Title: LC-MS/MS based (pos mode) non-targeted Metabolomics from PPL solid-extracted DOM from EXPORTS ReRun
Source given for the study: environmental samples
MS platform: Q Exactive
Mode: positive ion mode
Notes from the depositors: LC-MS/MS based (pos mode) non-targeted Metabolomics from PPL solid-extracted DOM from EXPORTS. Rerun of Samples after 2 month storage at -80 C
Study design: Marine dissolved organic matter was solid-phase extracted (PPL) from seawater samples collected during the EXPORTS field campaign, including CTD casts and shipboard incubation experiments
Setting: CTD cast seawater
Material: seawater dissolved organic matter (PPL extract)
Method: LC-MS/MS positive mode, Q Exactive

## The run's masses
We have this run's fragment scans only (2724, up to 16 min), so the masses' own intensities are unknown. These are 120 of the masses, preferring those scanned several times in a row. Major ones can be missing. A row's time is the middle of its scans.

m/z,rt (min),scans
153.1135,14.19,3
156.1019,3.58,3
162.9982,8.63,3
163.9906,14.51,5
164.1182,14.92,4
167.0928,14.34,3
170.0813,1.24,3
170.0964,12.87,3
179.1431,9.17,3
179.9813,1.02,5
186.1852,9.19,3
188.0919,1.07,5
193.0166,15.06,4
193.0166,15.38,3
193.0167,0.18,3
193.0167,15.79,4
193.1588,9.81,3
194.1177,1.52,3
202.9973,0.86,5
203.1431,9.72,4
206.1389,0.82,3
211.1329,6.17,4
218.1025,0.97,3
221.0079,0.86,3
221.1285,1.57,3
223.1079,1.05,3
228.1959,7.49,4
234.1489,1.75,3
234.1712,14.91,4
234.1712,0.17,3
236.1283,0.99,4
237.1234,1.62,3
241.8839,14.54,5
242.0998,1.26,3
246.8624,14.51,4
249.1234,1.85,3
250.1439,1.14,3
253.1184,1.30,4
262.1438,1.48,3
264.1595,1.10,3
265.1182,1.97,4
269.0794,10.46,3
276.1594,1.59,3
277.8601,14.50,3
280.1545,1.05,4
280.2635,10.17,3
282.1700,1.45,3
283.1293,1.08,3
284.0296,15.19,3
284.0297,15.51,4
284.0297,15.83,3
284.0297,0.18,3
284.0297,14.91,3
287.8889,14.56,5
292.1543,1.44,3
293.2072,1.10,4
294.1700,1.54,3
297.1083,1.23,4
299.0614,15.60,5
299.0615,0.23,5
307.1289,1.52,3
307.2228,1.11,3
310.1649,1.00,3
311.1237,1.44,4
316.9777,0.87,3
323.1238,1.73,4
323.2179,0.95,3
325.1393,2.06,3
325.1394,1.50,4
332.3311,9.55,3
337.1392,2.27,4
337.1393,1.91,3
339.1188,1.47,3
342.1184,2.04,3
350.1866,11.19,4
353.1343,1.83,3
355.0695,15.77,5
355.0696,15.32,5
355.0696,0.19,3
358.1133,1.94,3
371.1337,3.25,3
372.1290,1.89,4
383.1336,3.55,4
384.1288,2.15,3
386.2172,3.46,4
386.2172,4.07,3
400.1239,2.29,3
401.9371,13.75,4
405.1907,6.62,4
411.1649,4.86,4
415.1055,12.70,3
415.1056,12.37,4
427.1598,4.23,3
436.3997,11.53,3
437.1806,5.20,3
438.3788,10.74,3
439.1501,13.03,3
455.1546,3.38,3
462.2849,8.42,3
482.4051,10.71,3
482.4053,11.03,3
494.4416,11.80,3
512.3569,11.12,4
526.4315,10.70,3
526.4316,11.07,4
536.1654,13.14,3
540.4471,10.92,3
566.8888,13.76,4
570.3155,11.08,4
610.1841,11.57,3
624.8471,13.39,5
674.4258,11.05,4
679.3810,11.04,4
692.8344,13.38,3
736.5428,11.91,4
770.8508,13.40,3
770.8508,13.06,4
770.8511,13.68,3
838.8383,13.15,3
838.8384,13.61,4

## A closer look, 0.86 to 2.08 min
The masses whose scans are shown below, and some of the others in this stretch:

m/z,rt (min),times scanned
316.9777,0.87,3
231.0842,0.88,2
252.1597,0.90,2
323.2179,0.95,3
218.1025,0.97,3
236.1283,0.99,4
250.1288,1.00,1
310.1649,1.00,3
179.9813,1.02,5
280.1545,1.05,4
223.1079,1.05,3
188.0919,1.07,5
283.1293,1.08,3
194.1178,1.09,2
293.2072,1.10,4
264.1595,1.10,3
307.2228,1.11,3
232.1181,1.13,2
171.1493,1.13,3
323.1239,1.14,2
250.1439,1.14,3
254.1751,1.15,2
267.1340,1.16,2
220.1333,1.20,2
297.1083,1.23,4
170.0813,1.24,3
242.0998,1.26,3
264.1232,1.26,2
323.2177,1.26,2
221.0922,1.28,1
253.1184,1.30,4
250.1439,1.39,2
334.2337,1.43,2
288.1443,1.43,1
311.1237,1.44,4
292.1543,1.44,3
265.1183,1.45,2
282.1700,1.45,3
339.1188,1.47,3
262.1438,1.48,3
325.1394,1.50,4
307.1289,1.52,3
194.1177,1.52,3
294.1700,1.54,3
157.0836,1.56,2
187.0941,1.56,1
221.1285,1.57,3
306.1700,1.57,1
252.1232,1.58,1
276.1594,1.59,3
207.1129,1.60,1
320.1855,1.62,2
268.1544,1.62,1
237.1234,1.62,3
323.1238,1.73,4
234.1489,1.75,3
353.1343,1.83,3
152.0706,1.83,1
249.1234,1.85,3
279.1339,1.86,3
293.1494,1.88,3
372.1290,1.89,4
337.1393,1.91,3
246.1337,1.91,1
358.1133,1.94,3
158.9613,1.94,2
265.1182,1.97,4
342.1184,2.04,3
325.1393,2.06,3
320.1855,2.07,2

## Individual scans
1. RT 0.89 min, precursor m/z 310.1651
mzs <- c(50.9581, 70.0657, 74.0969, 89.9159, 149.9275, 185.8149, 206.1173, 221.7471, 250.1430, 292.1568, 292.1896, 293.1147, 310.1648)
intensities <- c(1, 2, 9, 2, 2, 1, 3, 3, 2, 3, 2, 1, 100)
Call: Tentative composition C16H24NO5+. This scan alone may not settle the call.

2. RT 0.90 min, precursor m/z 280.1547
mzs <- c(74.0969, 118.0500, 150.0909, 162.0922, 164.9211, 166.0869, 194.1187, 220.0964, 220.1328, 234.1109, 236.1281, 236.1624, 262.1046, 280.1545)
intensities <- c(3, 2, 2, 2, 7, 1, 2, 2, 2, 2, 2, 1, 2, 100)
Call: Tentative composition C15H22NO4+.
Fragment ions: 74.0969 C4H12N+ | 118.0500 C4H8NO3+ loss of C11H14O | 150.0909 C9H12NO+ loss of C6H10O3 | 162.0922 C10H12NO+ loss of C5H10O3 | 166.0869 C9H12NO2+ loss of C6H10O2 | 194.1187 C11H16NO2+ loss of C4H6O2 | 236.1281 C13H18NO3+ loss of C2H4O | 280.1545 precursor

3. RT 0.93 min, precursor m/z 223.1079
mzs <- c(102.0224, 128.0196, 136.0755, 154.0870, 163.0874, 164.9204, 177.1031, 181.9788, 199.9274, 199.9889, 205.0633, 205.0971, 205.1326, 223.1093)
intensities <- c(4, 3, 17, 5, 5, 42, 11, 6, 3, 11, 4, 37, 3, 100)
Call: Tentative composition C11H15N2O3+.
Fragment ions: 136.0755 C8H10NO+ loss of C3H5NO2 | 154.0870 C8H12NO2+ loss of C3H3NO | 163.0874 C9H11N2O+ loss of C2H4O2 | 177.1031 C10H13N2O+ loss of CH2O2 | 205.0971 C11H13N2O2+ loss of H2O | 223.1093 precursor

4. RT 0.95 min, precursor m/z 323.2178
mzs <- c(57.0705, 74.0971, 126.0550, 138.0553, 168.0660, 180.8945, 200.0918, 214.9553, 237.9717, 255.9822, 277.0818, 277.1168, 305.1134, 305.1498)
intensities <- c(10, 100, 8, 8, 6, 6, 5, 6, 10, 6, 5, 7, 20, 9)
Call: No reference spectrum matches. Ranked ion formulas (unconfirmed): C14H31N2O6+ 0.19. Fragments with one fitting formula: 74.0971 C4H12N+, 57.0705 C4H9+.

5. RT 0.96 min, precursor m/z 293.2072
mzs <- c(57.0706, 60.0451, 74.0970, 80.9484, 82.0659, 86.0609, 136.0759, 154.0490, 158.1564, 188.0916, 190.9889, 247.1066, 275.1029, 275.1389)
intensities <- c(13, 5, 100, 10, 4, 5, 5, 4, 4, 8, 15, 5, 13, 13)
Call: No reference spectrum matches. Ranked ion formulas (unconfirmed): C13H29N2O5+ 0.19. Fragments with one fitting formula: 74.0970 C4H12N+.

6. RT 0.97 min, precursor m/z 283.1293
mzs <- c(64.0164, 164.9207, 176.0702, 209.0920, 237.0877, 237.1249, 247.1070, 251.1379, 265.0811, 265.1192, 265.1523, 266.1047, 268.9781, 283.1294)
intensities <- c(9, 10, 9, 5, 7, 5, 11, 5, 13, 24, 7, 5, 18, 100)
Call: Tentative composition C13H19N2O5+. This scan alone may not settle the call.

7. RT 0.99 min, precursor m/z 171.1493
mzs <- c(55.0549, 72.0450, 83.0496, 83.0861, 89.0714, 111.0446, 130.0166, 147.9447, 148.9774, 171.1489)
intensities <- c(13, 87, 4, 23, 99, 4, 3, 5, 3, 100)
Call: Ion C9H19N2O+, likely [M+H]+ of C9H18N2O; structure open.
Possible structures for C9H18N2O [M+H]+ (probability): 3-Cyclohexyl-1,1-dimethylurea, CN(C)C(=O)NC1CCCCC1 0.14 | not listed 0.86
Fragment ions: 55.0549 C4H7+ loss of C5H12N2O | 72.0450 C3H6NO+ loss of C6H13N | 83.0861 C6H11+ loss of C3H8N2O | 89.0714 C3H9N2O+ loss of C6H10 | 171.1489 precursor

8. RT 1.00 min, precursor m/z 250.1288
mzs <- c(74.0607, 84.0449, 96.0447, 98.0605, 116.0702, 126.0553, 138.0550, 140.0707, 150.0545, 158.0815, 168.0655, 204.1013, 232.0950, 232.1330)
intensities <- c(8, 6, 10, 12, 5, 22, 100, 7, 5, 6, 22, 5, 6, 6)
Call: The ion is C10H20NO6+. Class: Organooxygen compounds.
Fragment ions: 74.0607 C3H8NO+ loss of C7H12O5 | 84.0449 C4H6NO+ loss of C6H14O5 | 96.0447 C5H6NO+ | 98.0605 C5H8NO+ loss of C5H12O5 | 116.0702 C5H10NO2+ loss of C5H10O4 | 126.0553 C6H8NO2+ | 138.0550 C7H8NO2+ | 140.0707 C7H10NO2+ | 150.0545 C8H8NO2+ | 158.0815 C7H12NO3+ loss of C3H8O3 | 168.0655 C8H10NO3+

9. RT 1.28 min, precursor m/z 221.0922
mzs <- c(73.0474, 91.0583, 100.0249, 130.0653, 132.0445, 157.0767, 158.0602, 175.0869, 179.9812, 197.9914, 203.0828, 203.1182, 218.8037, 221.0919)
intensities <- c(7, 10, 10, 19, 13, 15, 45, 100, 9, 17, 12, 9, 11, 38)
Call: Ion C11H13N2O3+, likely [M+H]+ of C11H12N2O3; structure open.
Possible structures for C11H12N2O3 [M+H]+ (probability): Oxindolylalanine, NC(CC1C(=O)Nc2ccccc21)C(=O)O 0.36 | O=C(O)C1CC2c3ccccc3NOC2N1 0.04 | 2-(3-amino-2-oxo-3,4-dihydro-1H-quinolin-4-yl)acetic acid, NC1C(=O)Nc2ccccc2C1CC(=O)O 0.04 | O=C(O)C1CC2(O)c3ccccc3NC2N1 0.03 | not listed 0.53
Fragment ions: 130.0653 C9H8N+ loss of C2H5NO3 | 132.0445 C8H6NO+ loss of C3H7NO2 | 157.0767 C10H9N2+ loss of CH2O2 + H2O | 158.0602 C10H8NO+ loss of CH5NO2 | 175.0869 C10H11N2O+ loss of CH2O2 | 203.0828 C11H11N2O2+ loss of H2O | 221.0919 precursor

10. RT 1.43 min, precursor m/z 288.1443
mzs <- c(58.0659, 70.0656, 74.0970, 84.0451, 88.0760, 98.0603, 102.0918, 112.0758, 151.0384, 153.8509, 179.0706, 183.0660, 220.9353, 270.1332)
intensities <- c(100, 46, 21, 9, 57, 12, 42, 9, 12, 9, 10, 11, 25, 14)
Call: The ion is C13H22NO6+.
Fragment ions: 58.0659 C3H8N+ | 70.0656 C4H8N+ | 74.0970 C4H12N+ | 84.0451 C4H6NO+ | 88.0760 C4H10NO+ | 98.0603 C5H8NO+ loss of C8H14O5 | 102.0918 C5H12NO+ loss of C8H10O5 | 112.0758 C6H10NO+ loss of C7H12O5 | 151.0384 C8H7O3+ | 179.0706 C10H11O3+ | 183.0660 C9H11O4+ loss of C4H11NO2

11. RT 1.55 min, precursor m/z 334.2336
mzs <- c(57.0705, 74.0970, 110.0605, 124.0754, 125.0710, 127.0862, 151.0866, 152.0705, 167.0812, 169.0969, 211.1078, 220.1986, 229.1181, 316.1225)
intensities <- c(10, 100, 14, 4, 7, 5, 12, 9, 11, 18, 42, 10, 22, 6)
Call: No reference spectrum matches. Ranked ion formulas (unconfirmed): C15H32N3O5+ 0.18. Fragments with one fitting formula: 125.0710 C6H9N2O+, 110.0605 C6H8NO+, 74.0970 C4H12N+, 57.0705 C4H9+.

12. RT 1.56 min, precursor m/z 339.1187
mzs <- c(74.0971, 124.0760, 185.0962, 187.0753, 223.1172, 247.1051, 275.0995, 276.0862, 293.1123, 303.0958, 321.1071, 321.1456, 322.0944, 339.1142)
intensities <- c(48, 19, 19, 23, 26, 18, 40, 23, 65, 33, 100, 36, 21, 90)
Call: Tentative composition C15H19N2O7+.

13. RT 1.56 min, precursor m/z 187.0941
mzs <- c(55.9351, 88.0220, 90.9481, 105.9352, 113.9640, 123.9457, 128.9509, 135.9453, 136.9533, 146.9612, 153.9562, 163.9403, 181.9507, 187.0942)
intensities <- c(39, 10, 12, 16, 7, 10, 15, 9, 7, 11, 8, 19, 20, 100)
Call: The ion is C7H16NaO4+. This ion alone may not settle the call. Some main peaks are unassigned, so the spectrum may be mixed.

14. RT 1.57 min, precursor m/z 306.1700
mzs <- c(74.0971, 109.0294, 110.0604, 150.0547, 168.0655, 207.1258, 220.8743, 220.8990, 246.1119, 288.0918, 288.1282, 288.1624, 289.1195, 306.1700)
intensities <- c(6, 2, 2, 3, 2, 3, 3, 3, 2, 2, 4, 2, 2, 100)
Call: Tentative composition C17H24NO4+.
Fragment ions: 74.0971 C4H12N+ | 109.0294 C6H5O2+ loss of C11H19NO2 | 110.0604 C6H8NO+ loss of C11H16O3 | 150.0547 C8H8NO2+ loss of C9H16O2 | 168.0655 C8H10NO3+ loss of C9H14O | 207.1258 C12H17NO2+• | 306.1700 precursor

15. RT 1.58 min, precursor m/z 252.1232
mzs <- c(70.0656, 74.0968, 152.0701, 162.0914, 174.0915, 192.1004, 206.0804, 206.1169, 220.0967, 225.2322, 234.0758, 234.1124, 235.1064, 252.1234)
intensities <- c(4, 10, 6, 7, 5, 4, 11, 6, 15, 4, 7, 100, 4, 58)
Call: Ion C13H18NO4+, likely [M+H]+ of C13H17NO4; structure open.
Fragment ions: 74.0968 C4H12N+ loss of C9H6O4 | 152.0701 C8H10NO2+ loss of C5H8O2 | 162.0914 C10H12NO+ loss of C3H6O3 | 174.0915 C11H12NO+ loss of C2H6O3 | 220.0967 C12H14NO3+ loss of CH4O | 234.1124 C13H16NO3+ loss of H2O | 252.1234 precursor

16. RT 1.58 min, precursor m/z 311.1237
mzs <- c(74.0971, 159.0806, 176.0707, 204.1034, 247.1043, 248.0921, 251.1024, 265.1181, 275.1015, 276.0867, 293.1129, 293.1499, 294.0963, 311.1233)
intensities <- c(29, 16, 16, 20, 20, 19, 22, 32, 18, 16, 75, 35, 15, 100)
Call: Tentative composition C14H19N2O6+.
Fragment ions: 74.0971 C4H12N+ | 159.0806 C11H11O+ loss of C3H8N2O5 | 176.0707 C10H10NO2+ loss of C4H9NO4 | 204.1034 C12H14NO2+ loss of C2H5NO4 | 248.0921 C13H14NO4+ loss of CH5NO2 | 251.1024 C12H15N2O4+ loss of C2H4O2 | 265.1181 C13H17N2O4+ loss of CH2O2 | 276.0867 C14H14NO5+ loss of H2O + NH3 | 311.1233 precursor

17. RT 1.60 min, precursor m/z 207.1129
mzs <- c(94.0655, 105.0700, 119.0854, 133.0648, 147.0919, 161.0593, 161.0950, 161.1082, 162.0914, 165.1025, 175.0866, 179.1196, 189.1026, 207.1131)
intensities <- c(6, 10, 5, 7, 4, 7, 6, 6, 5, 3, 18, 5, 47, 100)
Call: The ion is C11H15N2O2+.
Fragment ions: 94.0655 C6H8N+ loss of C5H7NO2 | 105.0700 C8H9+ loss of C3H6N2O2 | 119.0854 C9H11+ loss of C2H4N2O2 | 133.0648 C9H9O+ loss of C2H6N2O | 147.0919 C9H11N2+ loss of C2H4O2 | 161.0593 C10H9O2+ loss of CH6N2 | 161.1082 C10H13N2+ loss of CH2O2 | 162.0914 C10H12NO+ loss of CH3NO | 165.1025 C9H13N2O+ loss of C2H2O | 175.0866 C10H11N2O+ loss of CH4O | 189.1026 C11H13N2O+ loss of H2O | 207.1131 precursor

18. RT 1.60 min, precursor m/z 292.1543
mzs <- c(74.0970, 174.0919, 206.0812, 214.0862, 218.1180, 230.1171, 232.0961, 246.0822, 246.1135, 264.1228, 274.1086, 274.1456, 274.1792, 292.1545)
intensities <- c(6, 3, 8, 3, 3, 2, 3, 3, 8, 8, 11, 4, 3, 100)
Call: Ion C16H22NO4+, likely [M+H]+ of C16H21NO4; structure open.
Fragment ions: 74.0970 C4H12N+ | 174.0919 C11H12NO+ loss of C5H10O3 | 206.0812 C11H12NO3+ loss of C5H10O | 214.0862 C13H12NO2+ | 218.1180 C13H16NO2+ loss of C3H6O2 | 246.1135 C14H16NO3+ loss of C2H6O | 264.1228 C14H18NO4+ loss of C2H4 | 292.1545 precursor

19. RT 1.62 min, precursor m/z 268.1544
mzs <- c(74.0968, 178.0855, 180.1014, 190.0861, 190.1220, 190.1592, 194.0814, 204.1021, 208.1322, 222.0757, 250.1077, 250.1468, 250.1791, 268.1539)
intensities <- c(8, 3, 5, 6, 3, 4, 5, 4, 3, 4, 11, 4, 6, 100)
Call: Ion C14H22NO4+, likely [M+H]+ of C14H21NO4; structure open. This scan alone may not settle the call.
Possible structures for C14H21NO4 [M+H]+ (probability): 3,5-diethoxycarbonyl-1,4-dihydrocollidine, CCOC(=O)C1=C(C)NC(C)=C(C(=O)OCC)C1C 0.20 | Aspersitin, CCC(C)C(=O)C1=C(N)C(C)(O)C(=O)C(C)=C1OC 0.17 | CCCC(=O)C1=C(O)C(C(=O)OC)C(C)(C)CC1=N 0.04 | not listed 0.59
Fragment ions: 74.0968 C4H12N+ loss of C10H10O4 | 180.1014 C10H14NO2+ loss of C4H8O2 | 190.0861 C11H12NO2+ | 190.1592 C13H20N+ loss of CH2O4 | 194.0814 C10H12NO3+ loss of C4H10O | 204.1021 C12H14NO2+ | 268.1539 precursor

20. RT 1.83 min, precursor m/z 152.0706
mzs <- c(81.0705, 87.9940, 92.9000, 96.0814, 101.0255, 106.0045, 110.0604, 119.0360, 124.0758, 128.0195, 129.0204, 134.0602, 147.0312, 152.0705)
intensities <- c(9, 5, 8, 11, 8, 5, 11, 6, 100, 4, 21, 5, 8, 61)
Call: The ion is C8H10NO2+.
Fragment ions: 81.0705 C6H9+ loss of C2HNO2 | 96.0814 C6H10N+ loss of C2O2 | 110.0604 C6H8NO+ loss of C2H2O | 124.0758 C7H10NO+ loss of CO | 134.0602 C8H8NO+ loss of H2O | 152.0705 precursor

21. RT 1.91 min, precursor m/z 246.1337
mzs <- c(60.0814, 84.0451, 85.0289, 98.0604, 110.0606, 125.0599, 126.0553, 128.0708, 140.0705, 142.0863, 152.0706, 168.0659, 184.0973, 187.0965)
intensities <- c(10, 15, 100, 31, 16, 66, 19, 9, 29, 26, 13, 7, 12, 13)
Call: [M+H]+ of CAR 4:1;O, C11H19NO5 (rule-based lipid annotation). Only the carbons, unsaturation and extra oxygens of the chain are known.
Fragment ions: 60.0814 C3H10N+ loss of C8H10O5 | 84.0451 C4H6NO+ loss of C7H14O4 | 85.0289 C4H5O2+ loss of C7H15NO3 | 98.0604 C5H8NO+ loss of C6H12O4 | 110.0606 C6H8NO+ loss of C5H12O4 | 125.0599 C7H9O2+ loss of C4H11NO3 | 126.0553 C6H8NO2+ loss of C5H12O3 | 128.0708 C6H10NO2+ loss of C5H10O3 | 140.0705 C7H10NO2+ loss of C4H10O3 | 142.0863 C7H12NO2+ loss of C4H8O3 | 152.0706 C8H10NO2+ | 168.0659 C8H10NO3+ | 184.0973 C9H14NO3+ loss of C2H6O2 | 187.0965 C9H15O4+ loss of C2H5NO

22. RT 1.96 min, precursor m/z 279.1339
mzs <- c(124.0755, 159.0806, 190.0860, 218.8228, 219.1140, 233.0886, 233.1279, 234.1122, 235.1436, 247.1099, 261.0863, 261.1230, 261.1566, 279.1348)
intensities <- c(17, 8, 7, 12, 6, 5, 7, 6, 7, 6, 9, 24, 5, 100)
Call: Tentative composition C14H19N2O4+.
Fragment ions: 124.0755 C7H10NO+ loss of C7H9NO3 | 159.0806 C11H11O+ loss of C3H8N2O3 | 190.0860 C11H12NO2+ loss of C3H7NO2 | 219.1140 C12H15N2O2+ loss of C2H4O2 | 234.1122 C13H16NO3+ loss of CH3NO | 279.1348 precursor

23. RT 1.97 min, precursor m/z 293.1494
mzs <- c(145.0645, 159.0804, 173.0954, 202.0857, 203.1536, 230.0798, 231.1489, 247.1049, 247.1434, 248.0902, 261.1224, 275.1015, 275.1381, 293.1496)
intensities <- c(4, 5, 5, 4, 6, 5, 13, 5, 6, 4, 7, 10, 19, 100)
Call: The ion is C15H21N2O4+. This scan alone may not settle the call.

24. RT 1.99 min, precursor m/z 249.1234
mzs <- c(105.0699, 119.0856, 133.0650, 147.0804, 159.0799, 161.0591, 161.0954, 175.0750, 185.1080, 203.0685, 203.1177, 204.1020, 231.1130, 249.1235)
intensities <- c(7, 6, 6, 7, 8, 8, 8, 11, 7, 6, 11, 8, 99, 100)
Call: Ion C13H17N2O3+, likely [M+H]+ of C13H16N2O3; structure open.
Fragment ions: 105.0699 C8H9+ loss of C5H8N2O3 | 119.0856 C9H11+ loss of C4H6N2O3 | 133.0650 C9H9O+ loss of C4H8N2O2 | 147.0804 C10H11O+ loss of C3H6N2O2 | 175.0750 C11H11O2+ loss of C2H6N2O | 185.1080 C12H13N2+ loss of CH2O2 + H2O | 203.1177 C12H15N2O+ loss of CH2O2 | 204.1020 C12H14NO2+ loss of CH3NO | 231.1130 C13H15N2O2+ loss of H2O | 249.1235 precursor

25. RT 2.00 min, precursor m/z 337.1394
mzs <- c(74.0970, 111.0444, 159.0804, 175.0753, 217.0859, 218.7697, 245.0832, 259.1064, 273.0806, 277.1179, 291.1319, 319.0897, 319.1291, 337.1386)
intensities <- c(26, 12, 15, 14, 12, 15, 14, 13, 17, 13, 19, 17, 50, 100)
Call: Tentative composition C16H21N2O6+.
Fragment ions: 74.0970 C4H12N+ | 111.0444 C6H7O2+ | 159.0804 C11H11O+ loss of C5H10N2O5 | 175.0753 C11H11O2+ loss of C5H10N2O4 | 217.0859 C13H13O3+ loss of C3H8N2O3 | 259.1064 C11H17NO6+• | 319.1291 C16H19N2O5+ loss of H2O | 337.1386 precursor

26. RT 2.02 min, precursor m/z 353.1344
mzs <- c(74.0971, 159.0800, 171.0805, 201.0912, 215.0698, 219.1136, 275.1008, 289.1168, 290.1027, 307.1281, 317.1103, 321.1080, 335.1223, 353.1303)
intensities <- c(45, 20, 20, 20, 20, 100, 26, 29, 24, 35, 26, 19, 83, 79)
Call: Tentative composition C16H21N2O7+. This ion alone may not settle the call.
Fragment ions: 74.0971 C4H12N+ | 159.0800 C11H11O+ loss of C5H10N2O6 | 171.0805 C12H11O+ loss of C4H10N2O6 | 201.0912 C13H13O2+ loss of C3H8N2O5 | 219.1136 C12H15N2O2+ loss of C4H6O5 | 275.1008 C11H17NO7+• | 289.1168 C12H19NO7+• | 290.1027 C15H16NO5+ loss of CH5NO2 | 321.1080 C15H17N2O6+ loss of CH4O

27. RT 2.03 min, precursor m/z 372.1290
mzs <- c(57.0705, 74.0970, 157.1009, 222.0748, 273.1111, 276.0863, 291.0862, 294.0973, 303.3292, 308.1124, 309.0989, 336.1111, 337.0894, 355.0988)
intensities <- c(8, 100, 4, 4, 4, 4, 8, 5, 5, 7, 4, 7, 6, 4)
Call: Tentative composition C16H22NO9+. This scan alone may not settle the call.
Fragment ions: 57.0705 C4H9+ | 291.0862 C15H15O6+ | 294.0973 C14H16NO6+ loss of C2H6O3

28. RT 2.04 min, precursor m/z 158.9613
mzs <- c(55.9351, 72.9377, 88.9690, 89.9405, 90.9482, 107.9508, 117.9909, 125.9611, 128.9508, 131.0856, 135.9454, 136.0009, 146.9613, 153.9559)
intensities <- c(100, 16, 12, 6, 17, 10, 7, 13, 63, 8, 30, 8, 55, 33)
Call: Reads as salt cluster ion.

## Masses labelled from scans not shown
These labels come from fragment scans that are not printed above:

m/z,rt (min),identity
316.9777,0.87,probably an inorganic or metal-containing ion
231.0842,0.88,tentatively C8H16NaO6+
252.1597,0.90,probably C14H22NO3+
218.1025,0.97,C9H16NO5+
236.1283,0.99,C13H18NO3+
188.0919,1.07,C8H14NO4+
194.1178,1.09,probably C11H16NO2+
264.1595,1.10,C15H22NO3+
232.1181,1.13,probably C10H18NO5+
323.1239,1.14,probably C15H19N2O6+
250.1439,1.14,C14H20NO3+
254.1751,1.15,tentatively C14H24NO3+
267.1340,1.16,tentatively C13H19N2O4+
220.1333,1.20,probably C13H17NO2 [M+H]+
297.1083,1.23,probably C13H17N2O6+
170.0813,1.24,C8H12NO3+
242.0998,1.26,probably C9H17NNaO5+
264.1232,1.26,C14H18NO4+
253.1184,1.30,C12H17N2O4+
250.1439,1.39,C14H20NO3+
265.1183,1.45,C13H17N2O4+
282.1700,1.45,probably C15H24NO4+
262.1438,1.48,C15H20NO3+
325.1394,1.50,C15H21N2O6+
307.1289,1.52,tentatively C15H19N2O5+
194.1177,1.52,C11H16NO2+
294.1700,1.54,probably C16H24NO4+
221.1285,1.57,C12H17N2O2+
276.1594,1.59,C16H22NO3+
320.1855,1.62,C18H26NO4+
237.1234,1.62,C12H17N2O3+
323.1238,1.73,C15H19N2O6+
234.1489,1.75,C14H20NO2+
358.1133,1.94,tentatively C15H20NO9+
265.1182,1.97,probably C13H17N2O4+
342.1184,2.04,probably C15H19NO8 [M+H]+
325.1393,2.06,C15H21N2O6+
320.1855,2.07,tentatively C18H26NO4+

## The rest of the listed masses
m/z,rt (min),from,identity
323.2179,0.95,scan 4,unassigned
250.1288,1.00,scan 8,C10H20NO6+
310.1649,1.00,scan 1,tentatively C16H24NO5+
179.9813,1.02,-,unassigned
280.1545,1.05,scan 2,tentatively C15H22NO4+
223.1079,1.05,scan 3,tentatively C11H15N2O3+
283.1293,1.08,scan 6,tentatively C13H19N2O5+
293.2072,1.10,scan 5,unassigned
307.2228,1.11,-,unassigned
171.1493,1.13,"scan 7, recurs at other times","probably C9H18N2O [M+H]+ (perhaps background, or a peak's tail)"
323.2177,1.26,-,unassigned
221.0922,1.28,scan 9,probably C11H12N2O3 [M+H]+
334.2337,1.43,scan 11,unassigned
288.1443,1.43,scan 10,C13H22NO6+
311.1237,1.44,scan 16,tentatively C14H19N2O6+
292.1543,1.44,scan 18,probably C16H21NO4 [M+H]+
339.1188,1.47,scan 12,tentatively C15H19N2O7+
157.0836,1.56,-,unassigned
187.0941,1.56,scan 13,probably C7H16NaO4+ (the spectrum may be mixed)
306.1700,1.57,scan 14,tentatively C17H24NO4+
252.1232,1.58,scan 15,probably C13H17NO4 [M+H]+
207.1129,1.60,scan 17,C11H15N2O2+
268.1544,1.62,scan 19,probably C14H21NO4 [M+H]+
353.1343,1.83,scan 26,tentatively C16H21N2O7+
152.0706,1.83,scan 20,C8H10NO2+
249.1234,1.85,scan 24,probably C13H16N2O3 [M+H]+
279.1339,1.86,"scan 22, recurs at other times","tentatively C14H19N2O4+ (perhaps background, or a peak's tail)"
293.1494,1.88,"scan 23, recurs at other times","probably C15H21N2O4+ (perhaps background, or a peak's tail)"
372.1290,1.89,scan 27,tentatively C16H22NO9+
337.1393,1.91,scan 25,tentatively C16H21N2O6+
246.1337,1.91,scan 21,"CAR 4:1;O, C11H19NO5 [M+H]+"
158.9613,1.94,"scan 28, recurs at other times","probably a salt cluster ion (perhaps background, or a peak's tail)"